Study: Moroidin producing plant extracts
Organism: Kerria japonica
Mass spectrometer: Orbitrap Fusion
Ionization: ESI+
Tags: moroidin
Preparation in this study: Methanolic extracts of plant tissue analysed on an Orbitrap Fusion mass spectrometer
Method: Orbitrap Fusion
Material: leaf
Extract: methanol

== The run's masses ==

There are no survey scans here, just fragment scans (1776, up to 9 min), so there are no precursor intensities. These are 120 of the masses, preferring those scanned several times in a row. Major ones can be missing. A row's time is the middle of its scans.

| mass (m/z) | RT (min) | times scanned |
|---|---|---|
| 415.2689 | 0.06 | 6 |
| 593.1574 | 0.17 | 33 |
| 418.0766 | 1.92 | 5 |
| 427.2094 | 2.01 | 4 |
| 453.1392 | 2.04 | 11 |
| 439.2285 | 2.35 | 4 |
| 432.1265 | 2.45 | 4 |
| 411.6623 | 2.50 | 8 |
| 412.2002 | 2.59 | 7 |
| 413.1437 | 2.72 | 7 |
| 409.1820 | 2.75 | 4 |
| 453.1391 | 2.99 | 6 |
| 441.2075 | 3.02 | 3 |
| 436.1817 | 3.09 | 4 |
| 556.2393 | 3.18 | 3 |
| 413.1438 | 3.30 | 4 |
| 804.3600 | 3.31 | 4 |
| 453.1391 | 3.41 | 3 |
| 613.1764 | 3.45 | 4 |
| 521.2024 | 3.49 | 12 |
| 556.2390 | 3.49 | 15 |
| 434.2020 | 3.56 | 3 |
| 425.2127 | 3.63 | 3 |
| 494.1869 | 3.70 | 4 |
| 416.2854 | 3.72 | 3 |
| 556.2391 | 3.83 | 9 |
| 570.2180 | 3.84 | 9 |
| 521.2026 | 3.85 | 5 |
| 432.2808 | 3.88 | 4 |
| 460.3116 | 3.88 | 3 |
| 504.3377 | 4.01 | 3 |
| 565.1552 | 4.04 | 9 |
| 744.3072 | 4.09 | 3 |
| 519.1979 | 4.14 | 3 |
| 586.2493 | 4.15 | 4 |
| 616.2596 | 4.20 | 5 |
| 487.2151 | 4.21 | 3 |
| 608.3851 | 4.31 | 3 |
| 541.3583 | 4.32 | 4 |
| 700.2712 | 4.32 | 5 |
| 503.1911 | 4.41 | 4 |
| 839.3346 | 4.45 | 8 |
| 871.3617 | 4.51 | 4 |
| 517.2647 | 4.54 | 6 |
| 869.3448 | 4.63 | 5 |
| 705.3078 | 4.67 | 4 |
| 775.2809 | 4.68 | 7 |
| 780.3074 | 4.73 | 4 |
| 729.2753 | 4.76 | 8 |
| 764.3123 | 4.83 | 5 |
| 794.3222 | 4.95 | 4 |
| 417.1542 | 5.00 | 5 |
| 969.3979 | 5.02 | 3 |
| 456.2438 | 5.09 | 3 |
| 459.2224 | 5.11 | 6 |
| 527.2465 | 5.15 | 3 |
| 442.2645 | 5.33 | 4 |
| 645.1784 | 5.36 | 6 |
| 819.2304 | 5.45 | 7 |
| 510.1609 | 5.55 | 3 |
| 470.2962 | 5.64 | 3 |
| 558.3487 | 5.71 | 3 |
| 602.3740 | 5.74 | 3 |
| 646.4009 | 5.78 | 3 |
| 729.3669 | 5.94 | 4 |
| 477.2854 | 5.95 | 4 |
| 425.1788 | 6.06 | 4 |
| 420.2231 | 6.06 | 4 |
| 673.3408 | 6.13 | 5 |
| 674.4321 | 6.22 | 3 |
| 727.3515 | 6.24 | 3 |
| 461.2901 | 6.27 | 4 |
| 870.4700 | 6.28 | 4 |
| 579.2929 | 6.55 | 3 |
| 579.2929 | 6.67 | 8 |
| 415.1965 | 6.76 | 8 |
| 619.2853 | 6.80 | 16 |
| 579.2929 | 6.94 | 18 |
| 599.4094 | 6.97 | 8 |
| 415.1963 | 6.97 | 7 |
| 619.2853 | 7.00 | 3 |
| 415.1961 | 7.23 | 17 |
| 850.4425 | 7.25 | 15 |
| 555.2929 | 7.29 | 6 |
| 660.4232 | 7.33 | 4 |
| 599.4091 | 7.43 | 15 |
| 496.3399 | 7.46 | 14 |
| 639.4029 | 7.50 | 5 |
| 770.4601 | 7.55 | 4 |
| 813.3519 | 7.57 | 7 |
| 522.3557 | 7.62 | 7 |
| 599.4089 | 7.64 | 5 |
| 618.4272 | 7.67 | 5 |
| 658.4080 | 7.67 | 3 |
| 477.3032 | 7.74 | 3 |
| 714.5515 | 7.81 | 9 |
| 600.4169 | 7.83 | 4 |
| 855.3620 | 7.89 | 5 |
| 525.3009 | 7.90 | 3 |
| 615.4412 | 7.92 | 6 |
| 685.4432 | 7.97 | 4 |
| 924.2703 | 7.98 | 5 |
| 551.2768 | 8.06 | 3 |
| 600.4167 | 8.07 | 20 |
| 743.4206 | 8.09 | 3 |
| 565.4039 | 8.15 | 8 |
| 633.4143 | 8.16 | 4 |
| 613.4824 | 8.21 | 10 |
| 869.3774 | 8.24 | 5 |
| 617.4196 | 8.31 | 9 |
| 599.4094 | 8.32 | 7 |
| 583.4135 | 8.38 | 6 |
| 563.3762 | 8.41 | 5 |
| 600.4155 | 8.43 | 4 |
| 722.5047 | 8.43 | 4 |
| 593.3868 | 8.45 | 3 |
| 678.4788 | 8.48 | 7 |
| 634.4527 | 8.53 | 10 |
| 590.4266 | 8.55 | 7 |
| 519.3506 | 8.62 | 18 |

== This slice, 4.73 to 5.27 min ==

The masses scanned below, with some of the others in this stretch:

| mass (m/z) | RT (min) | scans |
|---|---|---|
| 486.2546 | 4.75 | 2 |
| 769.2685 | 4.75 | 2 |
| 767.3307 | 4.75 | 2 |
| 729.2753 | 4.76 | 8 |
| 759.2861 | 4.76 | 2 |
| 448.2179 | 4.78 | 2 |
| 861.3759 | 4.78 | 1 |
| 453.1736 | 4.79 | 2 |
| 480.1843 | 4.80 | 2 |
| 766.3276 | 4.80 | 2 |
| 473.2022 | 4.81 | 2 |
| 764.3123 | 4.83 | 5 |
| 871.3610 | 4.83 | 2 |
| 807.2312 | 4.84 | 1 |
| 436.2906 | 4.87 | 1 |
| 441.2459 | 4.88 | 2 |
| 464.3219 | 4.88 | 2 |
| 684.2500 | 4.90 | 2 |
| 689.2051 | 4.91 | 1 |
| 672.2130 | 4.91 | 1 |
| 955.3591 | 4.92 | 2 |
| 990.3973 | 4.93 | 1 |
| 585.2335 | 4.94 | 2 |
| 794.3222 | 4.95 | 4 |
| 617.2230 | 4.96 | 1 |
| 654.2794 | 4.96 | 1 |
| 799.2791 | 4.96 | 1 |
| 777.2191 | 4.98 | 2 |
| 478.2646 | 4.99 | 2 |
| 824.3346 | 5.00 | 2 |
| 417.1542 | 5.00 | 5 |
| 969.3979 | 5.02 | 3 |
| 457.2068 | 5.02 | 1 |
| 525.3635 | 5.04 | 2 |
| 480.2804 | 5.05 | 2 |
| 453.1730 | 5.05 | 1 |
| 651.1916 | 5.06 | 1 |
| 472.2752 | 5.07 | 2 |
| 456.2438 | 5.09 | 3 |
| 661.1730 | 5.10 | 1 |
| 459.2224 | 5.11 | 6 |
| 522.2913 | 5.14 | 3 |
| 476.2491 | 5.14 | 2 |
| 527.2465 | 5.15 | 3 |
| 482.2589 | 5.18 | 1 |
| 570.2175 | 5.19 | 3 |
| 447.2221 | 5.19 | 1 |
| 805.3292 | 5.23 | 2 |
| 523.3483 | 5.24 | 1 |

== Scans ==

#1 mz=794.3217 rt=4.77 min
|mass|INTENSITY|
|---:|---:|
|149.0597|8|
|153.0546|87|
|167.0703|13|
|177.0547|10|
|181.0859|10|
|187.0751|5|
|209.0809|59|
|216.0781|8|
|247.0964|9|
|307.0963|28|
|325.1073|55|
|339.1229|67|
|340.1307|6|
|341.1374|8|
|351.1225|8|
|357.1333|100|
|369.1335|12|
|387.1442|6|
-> Tentatively COc1cc(C(O)C(CO)Oc2c(OC)cc(C3OC(c4cc(OC)c(O)c(OC)c4)C4COCC34)cc2OC)ccc1OC1OC(CO)C(O)C(O)C1O or a related isomer (C38H48O17, [M+NH4]+). (p = 0.51). Likely class: Lignan glycosides.
Annotated peaks: m/z 149.0597 C9H9O2+; m/z 153.0546 C8H9O3+; m/z 167.0703 C9H11O3+; m/z 177.0547 C10H9O3+; m/z 181.0859 C10H13O3+; m/z 187.0751 C12H11O2+; m/z 209.0809 C11H13O4+; m/z 247.0964 C14H15O4+; m/z 307.0963 C19H15O4+; m/z 325.1073 C19H17O5+; m/z 339.1229 C20H19O5+; m/z 351.1225 C21H19O5+; m/z 357.1333 C20H21O6+; m/z 369.1335 C21H21O6+; m/z 387.1442 C21H23O7+

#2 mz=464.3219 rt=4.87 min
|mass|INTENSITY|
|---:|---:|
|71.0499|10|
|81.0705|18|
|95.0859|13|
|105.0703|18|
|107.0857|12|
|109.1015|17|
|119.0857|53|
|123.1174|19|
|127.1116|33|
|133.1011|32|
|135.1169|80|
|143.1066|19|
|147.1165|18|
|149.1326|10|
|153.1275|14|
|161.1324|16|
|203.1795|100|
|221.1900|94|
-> Likely formula C23H42O8 ([M+NH4]+, ion C23H46NO8+). (p = 0.97).
Annotated peaks: m/z 71.0499 C4H7O+; m/z 81.0705 C6H9+; m/z 95.0859 C7H11+; m/z 105.0703 C8H9+; m/z 107.0857 C8H11+; m/z 109.1015 C8H13+; m/z 119.0857 C9H11+; m/z 123.1174 C9H15+; m/z 127.1116 C8H15O+; m/z 133.1011 C10H13+; m/z 135.1169 C10H15+; m/z 143.1066 C8H15O2+; m/z 147.1165 C11H15+; m/z 149.1326 C11H17+; m/z 153.1275 C10H17O+; m/z 161.1324 C12H17+; m/z 203.1795 C15H23+; m/z 221.1900 C15H25O+

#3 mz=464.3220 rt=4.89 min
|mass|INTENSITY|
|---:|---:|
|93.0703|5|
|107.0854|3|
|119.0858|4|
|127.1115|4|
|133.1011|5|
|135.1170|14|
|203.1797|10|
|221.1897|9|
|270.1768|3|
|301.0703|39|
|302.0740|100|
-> The ion is C23H46NO8+. A better scan would help confirm this. Some main peaks are unassigned, so the spectrum may be mixed.

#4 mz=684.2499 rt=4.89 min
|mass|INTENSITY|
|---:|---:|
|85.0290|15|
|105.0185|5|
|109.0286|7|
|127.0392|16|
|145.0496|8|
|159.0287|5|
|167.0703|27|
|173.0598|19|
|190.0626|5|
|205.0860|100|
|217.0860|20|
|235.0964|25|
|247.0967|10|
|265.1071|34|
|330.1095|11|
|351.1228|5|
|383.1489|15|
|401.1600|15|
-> Likely formula C31H38O16 ([M+NH4]+, ion C31H42NO16+). (p = 0.99). Likely class: Lignan glycosides.
Annotated peaks: m/z 85.0290 C4H5O2+; m/z 105.0185 C3H5O4+; m/z 109.0286 C6H5O2+; m/z 127.0392 C6H7O3+; m/z 145.0496 C6H9O4+; m/z 159.0287 C6H7O5+; m/z 167.0703 C9H11O3+; m/z 173.0598 C11H9O2+; m/z 205.0860 C12H13O3+; m/z 217.0860 C13H13O3+; m/z 235.0964 C13H15O4+; m/z 247.0967 C14H15O4+; m/z 265.1071 C14H17O5+; m/z 330.1095 C18H18O6+•; m/z 351.1228 C21H19O5+; m/z 383.1489 C22H23O6+; m/z 401.1600 C22H25O7+
Candidates for C31H38O16 [M+NH4]+, with the chance of each: COc1cc(C2OCC3C(c4cc(OC)c(OC5OC(COC(=O)CC(=O)O)C(O)C(O)C5O)c(OC)c4)OCC23)cc(OC)c1O (in silico) (22%); none of these (78%)

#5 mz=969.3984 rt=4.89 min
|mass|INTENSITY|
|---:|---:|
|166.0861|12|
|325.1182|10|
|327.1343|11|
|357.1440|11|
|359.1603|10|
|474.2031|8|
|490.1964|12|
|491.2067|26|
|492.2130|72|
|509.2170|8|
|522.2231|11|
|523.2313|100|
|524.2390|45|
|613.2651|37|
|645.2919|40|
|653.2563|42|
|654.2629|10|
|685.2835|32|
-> Likely formula C47H60N4O18 ([M+H]+, ion C47H61N4O18+). (p = 0.81). Likely class: Tetrapyrroles and derivatives. A better scan would help confirm this.
Annotated peaks: m/z 166.0861 C9H12NO2+; m/z 325.1182 C18H17N2O4+; m/z 327.1343 C18H19N2O4+; m/z 357.1440 C19H21N2O5+; m/z 359.1603 C19H23N2O5+; m/z 474.2031 C27H28N3O5+; m/z 490.1964 C27H28N3O6+; m/z 491.2067 C29H31O7+; m/z 492.2130 C27H30N3O6+; m/z 509.2170 C29H33O8+; m/z 645.2919 C35H41N4O8+; m/z 653.2563 C30H41N2O14+; m/z 685.2835 C31H45N2O15+

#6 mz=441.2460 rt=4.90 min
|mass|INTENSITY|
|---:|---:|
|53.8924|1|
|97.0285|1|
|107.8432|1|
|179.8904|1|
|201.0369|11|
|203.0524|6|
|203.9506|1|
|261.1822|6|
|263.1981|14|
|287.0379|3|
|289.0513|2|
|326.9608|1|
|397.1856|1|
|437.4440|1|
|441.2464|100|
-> Likely formula C21H38O8 ([M+Na]+, ion C21H38NaO8+). (p = 0.96).
Annotated peaks: m/z 97.0285 C5H5O2+; m/z 201.0369 C6H10NaO6+; m/z 203.0524 C6H12NaO6+; m/z 261.1822 C15H26NaO2+; m/z 263.1981 C15H28NaO2+; m/z 441.2464 C21H38NaO8+ precursor

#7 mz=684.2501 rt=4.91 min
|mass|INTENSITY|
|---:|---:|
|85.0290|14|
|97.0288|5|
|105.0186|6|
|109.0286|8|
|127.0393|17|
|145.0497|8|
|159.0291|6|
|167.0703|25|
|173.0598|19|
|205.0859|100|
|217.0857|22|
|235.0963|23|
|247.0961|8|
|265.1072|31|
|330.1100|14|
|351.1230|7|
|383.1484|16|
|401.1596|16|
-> Likely formula C31H38O16 ([M+NH4]+, ion C31H42NO16+). (p = 0.99). Likely class: Lignan glycosides.
Annotated peaks: m/z 85.0290 C4H5O2+; m/z 97.0288 C5H5O2+; m/z 105.0186 C3H5O4+; m/z 109.0286 C6H5O2+; m/z 127.0393 C6H7O3+; m/z 145.0497 C6H9O4+; m/z 159.0291 C6H7O5+; m/z 167.0703 C9H11O3+; m/z 173.0598 C11H9O2+; m/z 205.0859 C12H13O3+; m/z 217.0857 C13H13O3+; m/z 235.0963 C13H15O4+; m/z 247.0961 C14H15O4+; m/z 265.1072 C14H17O5+; m/z 330.1100 C18H18O6+•; m/z 351.1230 C21H19O5+; m/z 383.1484 C22H23O6+; m/z 401.1596 C22H25O7+
Candidates for C31H38O16 [M+NH4]+, with the chance of each: COc1cc(C2OCC3C(c4cc(OC)c(OC5OC(COC(=O)CC(=O)O)C(O)C(O)C5O)c(OC)c4)OCC23)cc(OC)c1O (in silico) (22%); none of these (78%)

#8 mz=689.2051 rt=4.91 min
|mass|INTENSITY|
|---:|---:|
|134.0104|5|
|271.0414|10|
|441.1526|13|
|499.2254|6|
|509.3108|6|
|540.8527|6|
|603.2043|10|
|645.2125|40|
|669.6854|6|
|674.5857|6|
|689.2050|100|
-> Appears at about the same time as scan 4, and the two masses fit one molecule, C31H38O16, as [M+NH4]+ there and [M+Na]+ here. That would make the ion C31H38NaO16+.

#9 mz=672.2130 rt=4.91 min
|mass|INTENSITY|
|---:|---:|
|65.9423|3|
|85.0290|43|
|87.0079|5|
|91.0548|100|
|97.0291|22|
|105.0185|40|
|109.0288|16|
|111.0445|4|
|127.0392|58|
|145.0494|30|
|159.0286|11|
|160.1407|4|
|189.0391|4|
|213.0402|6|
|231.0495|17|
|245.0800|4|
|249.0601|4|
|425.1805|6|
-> Likely formula C29H34O17 ([M+NH4]+, ion C29H38NO17+). (p = 0.99). Likely class: Organooxygen compounds.
Annotated peaks: m/z 85.0290 C4H5O2+; m/z 87.0079 C3H3O3+; m/z 91.0548 C7H7+; m/z 97.0291 C5H5O2+; m/z 105.0185 C3H5O4+; m/z 109.0288 C6H5O2+; m/z 127.0392 C6H7O3+; m/z 145.0494 C6H9O4+; m/z 159.0286 C6H7O5+; m/z 213.0402 C9H9O6+; m/z 231.0495 C9H11O7+; m/z 249.0601 C9H13O8+; m/z 425.1805 C21H29O9+

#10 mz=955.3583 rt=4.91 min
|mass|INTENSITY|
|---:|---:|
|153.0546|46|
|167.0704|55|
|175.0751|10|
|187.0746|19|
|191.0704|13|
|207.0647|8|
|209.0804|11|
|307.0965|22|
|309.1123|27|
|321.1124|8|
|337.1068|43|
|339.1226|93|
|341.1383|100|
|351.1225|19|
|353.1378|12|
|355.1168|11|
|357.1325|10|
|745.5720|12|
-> Likely formula C48H58O20 ([M+H]+, ion C48H59O20+). (p = 0.82).
Annotated peaks: m/z 153.0546 C8H9O3+; m/z 167.0704 C9H11O3+; m/z 175.0751 C11H11O2+; m/z 187.0746 C12H11O2+; m/z 191.0704 C11H11O3+; m/z 207.0647 C11H11O4+; m/z 209.0804 C11H13O4+; m/z 307.0965 C19H15O4+; m/z 309.1123 C19H17O4+; m/z 321.1124 C20H17O4+; m/z 337.1068 C20H17O5+; m/z 339.1226 C20H19O5+; m/z 341.1383 C20H21O5+; m/z 351.1225 C21H19O5+; m/z 353.1378 C21H21O5+

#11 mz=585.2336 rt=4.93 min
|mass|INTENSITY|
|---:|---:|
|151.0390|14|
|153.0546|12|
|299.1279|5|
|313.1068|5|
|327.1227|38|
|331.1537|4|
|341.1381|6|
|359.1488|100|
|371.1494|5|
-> Likely formula C31H36O11 ([M+H]+, ion C31H37O11+). (p = 0.78).
Annotated peaks: m/z 151.0390 C8H7O3+; m/z 153.0546 C8H9O3+; m/z 299.1279 C18H19O4+; m/z 313.1068 C18H17O5+; m/z 327.1227 C19H19O5+; m/z 341.1381 C20H21O5+; m/z 359.1488 C20H23O6+; m/z 371.1494 C21H23O6+

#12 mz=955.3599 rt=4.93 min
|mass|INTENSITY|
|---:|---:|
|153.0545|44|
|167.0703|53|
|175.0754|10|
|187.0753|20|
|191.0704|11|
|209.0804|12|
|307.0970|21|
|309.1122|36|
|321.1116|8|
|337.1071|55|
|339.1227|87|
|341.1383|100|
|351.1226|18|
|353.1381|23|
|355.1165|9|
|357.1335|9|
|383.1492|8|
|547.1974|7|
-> Likely formula C48H58O20 ([M+H]+, ion C48H59O20+). (p = 0.82).
Annotated peaks: m/z 153.0545 C8H9O3+; m/z 167.0703 C9H11O3+; m/z 175.0754 C11H11O2+; m/z 187.0753 C12H11O2+; m/z 191.0704 C11H11O3+; m/z 209.0804 C11H13O4+; m/z 307.0970 C19H15O4+; m/z 309.1122 C19H17O4+; m/z 321.1116 C20H17O4+; m/z 337.1071 C20H17O5+; m/z 339.1227 C20H19O5+; m/z 341.1383 C20H21O5+; m/z 351.1226 C21H19O5+; m/z 353.1381 C21H21O5+; m/z 357.1335 C20H21O6+; m/z 383.1492 C22H23O6+; m/z 547.1974 C31H31O9+

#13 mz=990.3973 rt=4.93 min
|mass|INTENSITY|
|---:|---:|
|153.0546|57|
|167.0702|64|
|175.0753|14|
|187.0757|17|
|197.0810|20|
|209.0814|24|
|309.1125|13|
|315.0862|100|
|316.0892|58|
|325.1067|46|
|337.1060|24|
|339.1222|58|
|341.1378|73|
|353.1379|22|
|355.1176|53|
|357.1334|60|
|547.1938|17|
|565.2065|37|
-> By mass alone: 153.0546 C8H9O3+.

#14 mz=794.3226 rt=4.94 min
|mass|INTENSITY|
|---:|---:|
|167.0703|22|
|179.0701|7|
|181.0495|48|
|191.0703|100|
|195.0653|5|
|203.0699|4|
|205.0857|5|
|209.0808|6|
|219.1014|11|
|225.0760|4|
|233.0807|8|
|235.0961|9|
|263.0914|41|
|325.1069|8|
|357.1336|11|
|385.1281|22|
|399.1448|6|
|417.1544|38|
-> Likely formula C38H48O17 ([M+NH4]+, ion C38H52NO17+). (p = 0.93). Likely class: Lignan glycosides.
Annotated peaks: m/z 167.0703 C9H11O3+; m/z 179.0701 C10H11O3+; m/z 181.0495 C9H9O4+; m/z 191.0703 C11H11O3+; m/z 195.0653 C10H11O4+; m/z 203.0699 C12H11O3+; m/z 205.0857 C12H13O3+; m/z 209.0808 C11H13O4+; m/z 219.1014 C13H15O3+; m/z 225.0760 C11H13O5+; m/z 233.0807 C13H13O4+; m/z 235.0961 C13H15O4+; m/z 263.0914 C14H15O5+; m/z 325.1069 C19H17O5+; m/z 357.1336 C20H21O6+; m/z 385.1281 C21H21O7+; m/z 399.1448 C22H23O7+; m/z 417.1544 C22H25O8+

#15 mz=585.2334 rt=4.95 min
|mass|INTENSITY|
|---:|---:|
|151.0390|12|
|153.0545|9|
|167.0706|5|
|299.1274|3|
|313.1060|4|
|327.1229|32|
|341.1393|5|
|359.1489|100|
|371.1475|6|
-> Likely formula C31H36O11 ([M+H]+, ion C31H37O11+). (p = 0.78).
Annotated peaks: m/z 151.0390 C8H7O3+; m/z 153.0545 C8H9O3+; m/z 167.0706 C9H11O3+; m/z 327.1229 C19H19O5+; m/z 341.1393 C20H21O5+; m/z 359.1489 C20H23O6+

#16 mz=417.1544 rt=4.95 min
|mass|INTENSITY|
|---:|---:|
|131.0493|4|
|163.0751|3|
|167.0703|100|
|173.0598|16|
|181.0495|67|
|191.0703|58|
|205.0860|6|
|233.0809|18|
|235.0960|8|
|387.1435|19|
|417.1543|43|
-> The ion is C22H25O8+. (p = 1.00).
Annotated peaks: m/z 167.0703 C9H11O3+; m/z 173.0598 C11H9O2+; m/z 181.0495 C9H9O4+; m/z 191.0703 C11H11O3+; m/z 205.0860 C12H13O3+; m/z 233.0809 C13H13O4+; m/z 235.0960 C13H15O4+; m/z 387.1435 C21H23O7+ (CH2O lost); m/z 417.1543 C22H25O8+ precursor

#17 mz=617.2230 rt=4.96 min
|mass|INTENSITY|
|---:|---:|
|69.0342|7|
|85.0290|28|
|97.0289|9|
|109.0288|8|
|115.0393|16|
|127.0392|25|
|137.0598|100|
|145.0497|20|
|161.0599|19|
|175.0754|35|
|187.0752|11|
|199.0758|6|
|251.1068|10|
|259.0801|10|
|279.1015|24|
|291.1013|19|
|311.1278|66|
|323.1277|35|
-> The ion is C31H37O13+. (p = 0.94).
Annotated peaks: m/z 69.0342 C4H5O+; m/z 85.0290 C4H5O2+; m/z 97.0289 C5H5O2+; m/z 109.0288 C6H5O2+; m/z 115.0393 C5H7O3+; m/z 127.0392 C6H7O3+; m/z 137.0598 C8H9O2+; m/z 145.0497 C6H9O4+; m/z 161.0599 C10H9O2+; m/z 175.0754 C11H11O2+; m/z 187.0752 C12H11O2+; m/z 199.0758 C13H11O2+; m/z 251.1068 C17H15O2+; m/z 279.1015 C18H15O3+; m/z 291.1013 C19H15O3+; m/z 311.1278 C19H19O4+; m/z 323.1277 C20H19O4+

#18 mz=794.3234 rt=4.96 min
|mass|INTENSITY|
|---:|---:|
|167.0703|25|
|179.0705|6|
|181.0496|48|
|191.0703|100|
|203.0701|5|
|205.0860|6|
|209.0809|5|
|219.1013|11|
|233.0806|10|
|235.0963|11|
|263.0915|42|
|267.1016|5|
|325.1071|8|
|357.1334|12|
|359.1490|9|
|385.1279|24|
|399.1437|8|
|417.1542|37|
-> Likely formula C38H48O17 ([M+NH4]+, ion C38H52NO17+). (p = 0.93). Likely class: Lignan glycosides.
Annotated peaks: m/z 167.0703 C9H11O3+; m/z 179.0705 C10H11O3+; m/z 181.0496 C9H9O4+; m/z 191.0703 C11H11O3+; m/z 203.0701 C12H11O3+; m/z 205.0860 C12H13O3+; m/z 209.0809 C11H13O4+; m/z 219.1013 C13H15O3+; m/z 233.0806 C13H13O4+; m/z 235.0963 C13H15O4+; m/z 263.0915 C14H15O5+; m/z 267.1016 C17H15O3+; m/z 325.1071 C19H17O5+; m/z 357.1334 C20H21O6+; m/z 359.1490 C20H23O6+; m/z 385.1279 C21H21O7+; m/z 399.1437 C22H23O7+; m/z 417.1542 C22H25O8+

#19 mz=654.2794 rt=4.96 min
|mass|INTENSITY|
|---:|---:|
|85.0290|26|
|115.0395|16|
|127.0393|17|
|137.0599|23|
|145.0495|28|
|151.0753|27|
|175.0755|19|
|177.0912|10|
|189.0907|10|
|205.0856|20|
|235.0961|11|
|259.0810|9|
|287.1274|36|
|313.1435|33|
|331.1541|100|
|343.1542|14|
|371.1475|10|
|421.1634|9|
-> By mass alone: 145.0495 C6H9O4+, 137.0599 C8H9O2+, 127.0393 C6H7O3+, 115.0395 C5H7O3+.

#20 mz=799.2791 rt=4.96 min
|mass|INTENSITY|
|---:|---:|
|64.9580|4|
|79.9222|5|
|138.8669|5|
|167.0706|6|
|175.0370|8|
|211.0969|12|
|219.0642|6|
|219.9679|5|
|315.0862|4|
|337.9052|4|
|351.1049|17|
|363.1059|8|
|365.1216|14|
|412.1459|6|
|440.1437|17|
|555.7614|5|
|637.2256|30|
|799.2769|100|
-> Appears at about the same time as scan 1, and the two masses fit one molecule, C38H48O17, as [M+NH4]+ there and [M+Na]+ here. The ion is then C38H48NaO17+.
Annotated peaks: m/z 167.0706 C9H11O3+; m/z 175.0370 C8H8NaO3+; m/z 211.0969 C11H15O4+; m/z 315.0862 C17H15O6+; m/z 351.1049 C15H20NaO8+; m/z 363.1059 C16H20NaO8+; m/z 365.1216 C16H22NaO8+; m/z 412.1459 C30H20O2+•; m/z 440.1437 C22H25NaO8+•; m/z 637.2256 C32H38NaO12+; m/z 799.2769 C38H48NaO17+ precursor
Candidates for C38H48O17 [M+Na]+, with the chance of each: COc1cc(C(O)C(CO)Oc2c(OC)cc(C3OCC4C(c5cc(OC)c(O)c(OC)c5)OCC34)cc2OC)ccc1OC1OC(CO)C(O)C(O)C1O (in silico) (13%); COc1cc(C(O)C(CO)Oc2c(OC)cc(C3OC(c4cc(OC)c(O)c(OC)c4)C4COCC34)cc2OC)ccc1OC1OC(CO)C(O)C(O)C1O (5%); none of these (82%)

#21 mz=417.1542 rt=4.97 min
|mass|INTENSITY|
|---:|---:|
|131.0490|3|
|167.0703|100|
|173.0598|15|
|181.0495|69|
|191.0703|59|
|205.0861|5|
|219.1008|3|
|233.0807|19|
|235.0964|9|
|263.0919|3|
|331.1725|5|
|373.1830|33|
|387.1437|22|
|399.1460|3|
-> The ion is C22H25O8+. (p = 1.00). Likely class: Furanoid lignans.
Annotated peaks: m/z 167.0703 C9H11O3+; m/z 173.0598 C11H9O2+; m/z 181.0495 C9H9O4+; m/z 191.0703 C11H11O3+; m/z 205.0861 C12H13O3+; m/z 233.0807 C13H13O4+; m/z 235.0964 C13H15O4+; m/z 387.1437 C21H23O7+ (CH2O lost)

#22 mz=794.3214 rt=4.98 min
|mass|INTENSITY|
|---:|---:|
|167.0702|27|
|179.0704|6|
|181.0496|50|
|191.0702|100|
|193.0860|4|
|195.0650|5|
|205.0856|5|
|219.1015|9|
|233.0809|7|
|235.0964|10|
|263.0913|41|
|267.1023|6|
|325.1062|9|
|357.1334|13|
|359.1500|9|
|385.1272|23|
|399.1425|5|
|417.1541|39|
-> Likely formula C38H48O17 ([M+NH4]+, ion C38H52NO17+). (p = 0.93). Likely class: Lignan glycosides.
Annotated peaks: m/z 167.0702 C9H11O3+; m/z 179.0704 C10H11O3+; m/z 181.0496 C9H9O4+; m/z 191.0702 C11H11O3+; m/z 193.0860 C11H13O3+; m/z 195.0650 C10H11O4+; m/z 205.0856 C12H13O3+; m/z 219.1015 C13H15O3+; m/z 233.0809 C13H13O4+; m/z 235.0964 C13H15O4+; m/z 263.0913 C14H15O5+; m/z 267.1023 C17H15O3+; m/z 357.1334 C20H21O6+; m/z 359.1500 C20H23O6+; m/z 417.1541 C22H25O8+

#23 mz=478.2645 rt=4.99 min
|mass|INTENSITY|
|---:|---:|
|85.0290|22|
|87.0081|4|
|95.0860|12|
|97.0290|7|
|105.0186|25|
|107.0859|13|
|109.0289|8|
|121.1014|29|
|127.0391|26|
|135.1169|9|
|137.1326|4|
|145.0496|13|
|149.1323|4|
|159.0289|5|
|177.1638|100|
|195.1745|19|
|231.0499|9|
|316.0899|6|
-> Likely formula C22H36O10 ([M+NH4]+, ion C22H40NO10+). (p = 0.99).
Annotated peaks: m/z 85.0290 C4H5O2+; m/z 95.0860 C7H11+; m/z 97.0290 C5H5O2+; m/z 105.0186 C3H5O4+; m/z 107.0859 C8H11+; m/z 109.0289 C6H5O2+; m/z 121.1014 C9H13+; m/z 127.0391 C6H7O3+; m/z 135.1169 C10H15+; m/z 137.1326 C10H17+; m/z 145.0496 C6H9O4+; m/z 159.0289 C6H7O5+; m/z 177.1638 C13H21+; m/z 195.1745 C13H23O+; m/z 231.0499 C9H11O7+

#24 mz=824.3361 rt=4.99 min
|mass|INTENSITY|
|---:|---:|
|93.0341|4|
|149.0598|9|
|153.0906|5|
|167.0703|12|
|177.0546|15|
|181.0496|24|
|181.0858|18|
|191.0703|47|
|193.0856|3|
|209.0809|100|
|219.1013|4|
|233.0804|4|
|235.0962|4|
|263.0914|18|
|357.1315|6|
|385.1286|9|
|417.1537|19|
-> Likely formula C39H50O18 ([M+NH4]+, ion C39H54NO18+). (p = 0.98).
Annotated peaks: m/z 149.0598 C9H9O2+; m/z 153.0906 C9H13O2+; m/z 167.0703 C9H11O3+; m/z 177.0546 C10H9O3+; m/z 181.0496 C9H9O4+; m/z 181.0858 C10H13O3+; m/z 191.0703 C11H11O3+; m/z 209.0809 C11H13O4+; m/z 219.1013 C13H15O3+; m/z 263.0914 C14H15O5+; m/z 385.1286 C21H21O7+; m/z 417.1537 C22H25O8+
Candidates for C39H50O18 [M+NH4]+, with the chance of each: COc1cc(C2OCC3C(c4cc(OC)c(OC(CO)C(O)c5cc(OC)c(OC6OC(CO)C(O)C(O)C6O)c(OC)c5)c(OC)c4)OCC23)cc(OC)c1O (9%); COc1cc(C(O)C(CO)Oc2c(OC)cc(C3OCC4C(c5cc(OC)c(OC6OC(CO)C(O)C(O)C6O)c(OC)c5)OCC34)cc2OC)cc(OC)c1O (7%); none of these (84%)

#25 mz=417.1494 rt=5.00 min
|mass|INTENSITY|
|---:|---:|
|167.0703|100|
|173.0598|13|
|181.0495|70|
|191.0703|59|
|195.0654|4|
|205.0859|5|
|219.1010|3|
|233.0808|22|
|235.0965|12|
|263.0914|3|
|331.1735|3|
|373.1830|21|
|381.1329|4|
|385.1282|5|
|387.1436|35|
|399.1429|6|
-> Ranked ion formulas (unconfirmed): C17H25N2O10+, score 0.22.

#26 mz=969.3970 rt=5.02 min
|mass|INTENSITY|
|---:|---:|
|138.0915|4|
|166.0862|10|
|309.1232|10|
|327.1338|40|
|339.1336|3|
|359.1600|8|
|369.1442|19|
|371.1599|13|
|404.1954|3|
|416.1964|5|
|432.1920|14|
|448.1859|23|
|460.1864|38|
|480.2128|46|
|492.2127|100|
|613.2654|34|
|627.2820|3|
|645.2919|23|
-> Likely formula C47H60N4O18 ([M+H]+, ion C47H61N4O18+). (p = 0.88). Likely class: Tetrapyrroles and derivatives.
Annotated peaks: m/z 166.0862 C9H12NO2+; m/z 309.1232 C18H17N2O3+; m/z 327.1338 C18H19N2O4+; m/z 359.1600 C19H23N2O5+; m/z 369.1442 C20H21N2O5+; m/z 371.1599 C20H23N2O5+; m/z 416.1964 C25H26N3O3+; m/z 432.1920 C25H26N3O4+; m/z 448.1859 C25H26N3O5+; m/z 460.1864 C26H26N3O5+; m/z 480.2128 C26H30N3O6+; m/z 492.2127 C27H30N3O6+; m/z 645.2919 C35H41N4O8+
Candidates for C47H60N4O18 [M+H]+, with the chance of each: C=CC1=C(C)C(Cc2[nH]c(C3c4[nH]c(Cc5[nH]c(C=O)c(C)c5CCOC5OC(COC6OC(CO)C(O)C(O)C6O)C(O)C(O)C5O)c(C)c4C(=O)C3C(=O)OC)c(CCC(=O)O)c2C)NC1=O (in silico) (4%); C=CC1=C(C)C(Cc2[nH]c(C3c4[nH]c(Cc5[nH]c(C=O)c(C)c5CCOC5OC(CO)C(O)C(O)C5OC5OC(CO)C(O)C(O)C5O)c(C)c4C(=O)C3C(=O)OC)c(CCC(=O)O)c2C)NC1=O (in silico) (3%); C=CC1=C(C)C(Cc2[nH]c(C3c4[nH]c(Cc5[nH]c(C=O)c(C)c5CCOC5OC(CO)C(O)C(O)C5O)c(C)c4C(=O)C3C(=O)OC)c(CCC(=O)OC3OC(CO)C(O)C(O)C3O)c2C)NC1=O (in silico) (3%); none of these (90%)

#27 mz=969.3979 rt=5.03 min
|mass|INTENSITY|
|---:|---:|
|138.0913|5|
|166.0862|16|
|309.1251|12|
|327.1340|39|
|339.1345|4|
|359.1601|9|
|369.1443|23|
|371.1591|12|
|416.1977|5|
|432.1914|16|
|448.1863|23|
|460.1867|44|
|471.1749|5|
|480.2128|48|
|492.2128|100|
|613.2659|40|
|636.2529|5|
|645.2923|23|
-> Likely formula C47H60N4O18 ([M+H]+, ion C47H61N4O18+). (p = 0.87). Likely class: Tetrapyrroles and derivatives.
Annotated peaks: m/z 138.0913 C8H12NO+; m/z 166.0862 C9H12NO2+; m/z 327.1340 C18H19N2O4+; m/z 339.1345 C19H19N2O4+; m/z 359.1601 C19H23N2O5+; m/z 369.1443 C20H21N2O5+; m/z 416.1977 C25H26N3O3+; m/z 432.1914 C25H26N3O4+; m/z 448.1863 C25H26N3O5+; m/z 460.1867 C26H26N3O5+; m/z 471.1749 C36H23O+; m/z 480.2128 C26H30N3O6+; m/z 492.2128 C27H30N3O6+; m/z 645.2923 C35H41N4O8+
Candidates for C47H60N4O18 [M+H]+, with the chance of each: C=CC1=C(C)C(Cc2[nH]c(C3c4[nH]c(Cc5[nH]c(C=O)c(C)c5CCOC5OC(COC6OC(CO)C(O)C(O)C6O)C(O)C(O)C5O)c(C)c4C(=O)C3C(=O)OC)c(CCC(=O)O)c2C)NC1=O (in silico) (4%); C=CC1=C(C)C(Cc2[nH]c(C3c4[nH]c(Cc5[nH]c(C=O)c(C)c5CCOC5OC(CO)C(O)C(O)C5OC5OC(CO)C(O)C(O)C5O)c(C)c4C(=O)C3C(=O)OC)c(CCC(=O)O)c2C)NC1=O (in silico) (3%); C=CC1=C(C)C(Cc2[nH]c(C3c4[nH]c(Cc5[nH]c(C=O)c(C)c5CCOC5OC(CO)C(O)C(O)C5O)c(C)c4C(=O)C3C(=O)OC)c(CCC(=O)OC3OC(CO)C(O)C(O)C3O)c2C)NC1=O (in silico) (3%); none of these (90%)

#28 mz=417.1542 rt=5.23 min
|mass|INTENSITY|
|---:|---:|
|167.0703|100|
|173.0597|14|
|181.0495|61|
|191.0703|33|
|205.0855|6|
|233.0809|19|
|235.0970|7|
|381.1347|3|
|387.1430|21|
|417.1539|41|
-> The ion is C22H25O8+. (p = 1.00). Likely class: Furanoid lignans.
Annotated peaks: m/z 167.0703 C9H11O3+; m/z 173.0597 C11H9O2+; m/z 181.0495 C9H9O4+; m/z 191.0703 C11H11O3+; m/z 205.0855 C12H13O3+; m/z 233.0809 C13H13O4+; m/z 235.0970 C13H15O4+; m/z 417.1539 C22H25O8+ precursor

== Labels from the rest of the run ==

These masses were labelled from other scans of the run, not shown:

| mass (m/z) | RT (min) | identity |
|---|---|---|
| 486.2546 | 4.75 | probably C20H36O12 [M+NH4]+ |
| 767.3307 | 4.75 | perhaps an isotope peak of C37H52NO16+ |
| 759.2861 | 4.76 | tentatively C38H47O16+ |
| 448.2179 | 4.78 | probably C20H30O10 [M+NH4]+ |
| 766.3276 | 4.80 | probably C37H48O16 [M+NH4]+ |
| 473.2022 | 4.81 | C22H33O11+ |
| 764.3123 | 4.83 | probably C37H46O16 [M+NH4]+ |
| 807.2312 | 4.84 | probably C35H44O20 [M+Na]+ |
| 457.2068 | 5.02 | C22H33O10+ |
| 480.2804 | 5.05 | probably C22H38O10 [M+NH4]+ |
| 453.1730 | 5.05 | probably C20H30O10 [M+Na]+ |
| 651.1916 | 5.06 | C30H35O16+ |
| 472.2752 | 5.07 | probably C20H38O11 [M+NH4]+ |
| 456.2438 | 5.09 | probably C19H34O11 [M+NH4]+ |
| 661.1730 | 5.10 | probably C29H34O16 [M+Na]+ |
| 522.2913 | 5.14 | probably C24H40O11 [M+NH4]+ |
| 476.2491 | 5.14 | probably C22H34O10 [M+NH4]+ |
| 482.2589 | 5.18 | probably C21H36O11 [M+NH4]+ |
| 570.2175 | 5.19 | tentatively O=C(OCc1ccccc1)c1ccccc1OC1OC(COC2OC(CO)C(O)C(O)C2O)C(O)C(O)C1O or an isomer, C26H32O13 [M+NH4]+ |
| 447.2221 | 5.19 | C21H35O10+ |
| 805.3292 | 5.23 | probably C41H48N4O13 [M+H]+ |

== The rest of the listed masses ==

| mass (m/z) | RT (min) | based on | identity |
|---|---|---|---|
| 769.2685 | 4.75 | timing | probably [M+Na]+ of the molecule that gives 764.3123 (C37H46O16) |
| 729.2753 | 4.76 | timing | probably [M+H-H2O]+ of the molecule that gives 764.3123 (C37H46O16) |
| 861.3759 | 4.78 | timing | probably [2M+H]+ of the molecule that gives 448.2179 (C20H30O10) |
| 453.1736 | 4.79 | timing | probably [M+Na]+ of the molecule that gives 448.2179 (C20H30O10) |
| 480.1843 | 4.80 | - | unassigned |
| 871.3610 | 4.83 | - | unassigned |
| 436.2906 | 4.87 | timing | probably [M+NH4]+ of the molecule that gives 441.2459 (C21H38O8) |
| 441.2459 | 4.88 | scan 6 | probably C21H38O8 [M+Na]+ |
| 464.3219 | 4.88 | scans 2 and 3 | probably C23H42O8 [M+NH4]+ |
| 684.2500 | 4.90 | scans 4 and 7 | probably C31H38O16 [M+NH4]+ |
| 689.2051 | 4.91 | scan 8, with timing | probably [M+Na]+ of the molecule that gives 684.2500 (C31H38O16) |
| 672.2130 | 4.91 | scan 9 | probably C29H34O17 [M+NH4]+ |
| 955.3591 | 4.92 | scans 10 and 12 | probably C48H58O20 [M+H]+ |
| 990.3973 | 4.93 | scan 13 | unassigned |
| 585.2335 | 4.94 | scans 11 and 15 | probably C31H36O11 [M+H]+ |
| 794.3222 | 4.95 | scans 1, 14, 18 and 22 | tentatively COc1cc(C(O)C(CO)Oc2c(OC)cc(C3OC(c4cc(OC)c(O)c(OC)c4)C4COCC34)cc2OC)ccc1OC1OC(CO)C(O)C(O)C1O or an isomer, C38H48O17 [M+NH4]+ |
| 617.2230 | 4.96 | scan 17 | C31H37O13+ |
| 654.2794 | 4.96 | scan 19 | unassigned |
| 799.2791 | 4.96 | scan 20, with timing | probably [M+Na]+ of the molecule that gives 794.3222 (C38H48O17) |
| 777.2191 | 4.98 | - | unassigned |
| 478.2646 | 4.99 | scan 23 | probably C22H36O10 [M+NH4]+ |
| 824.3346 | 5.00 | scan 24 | probably C39H50O18 [M+NH4]+ |
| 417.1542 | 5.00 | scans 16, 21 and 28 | C22H25O8+ |
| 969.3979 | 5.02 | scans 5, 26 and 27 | probably C47H60N4O18 [M+H]+ |
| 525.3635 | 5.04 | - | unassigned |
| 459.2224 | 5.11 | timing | probably [M+H]+ of the molecule that gives 476.2491 (C22H34O10) |
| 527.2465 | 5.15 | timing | probably [M+Na]+ of the molecule that gives 522.2913 (C24H40O11) |
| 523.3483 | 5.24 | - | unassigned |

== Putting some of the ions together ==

- At 4.78 min, 3 masses probably come from one molecule, C20H30O10: 448.2179 [M+NH4]+, 453.1736 [M+Na]+ and 861.3759 [2M+H]+.
- At 4.83 min, 3 masses probably come from one molecule, C37H46O16: 764.3123 [M+NH4]+, 769.2685 [M+Na]+ and 729.2753 [M+H-H2O]+.
- At 4.88 min, 2 masses probably come from one molecule, C21H38O8: 441.2459 [M+Na]+ and 436.2906 [M+NH4]+.
- At 4.90 min, 2 masses probably come from one molecule, C31H38O16: 684.2500 [M+NH4]+ and 689.2051 [M+Na]+.
- At 4.95 min, 2 masses probably come from one molecule, tentatively COc1cc(C(O)C(CO)Oc2c(OC)cc(C3OC(c4cc(OC)c(O)c(OC)c4)C4COCC34)cc2OC)ccc1OC1OC(CO)C(O)C(O)C1O or an isomer (C38H48O17): 794.3222 [M+NH4]+ and 799.2791 [M+Na]+.
- At 5.14 min, 2 masses probably come from one molecule, C24H40O11: 522.2913 [M+NH4]+ and 527.2465 [M+Na]+.
- At 5.14 min, 2 masses probably come from one molecule, C22H34O10: 476.2491 [M+NH4]+ and 459.2224 [M+H]+.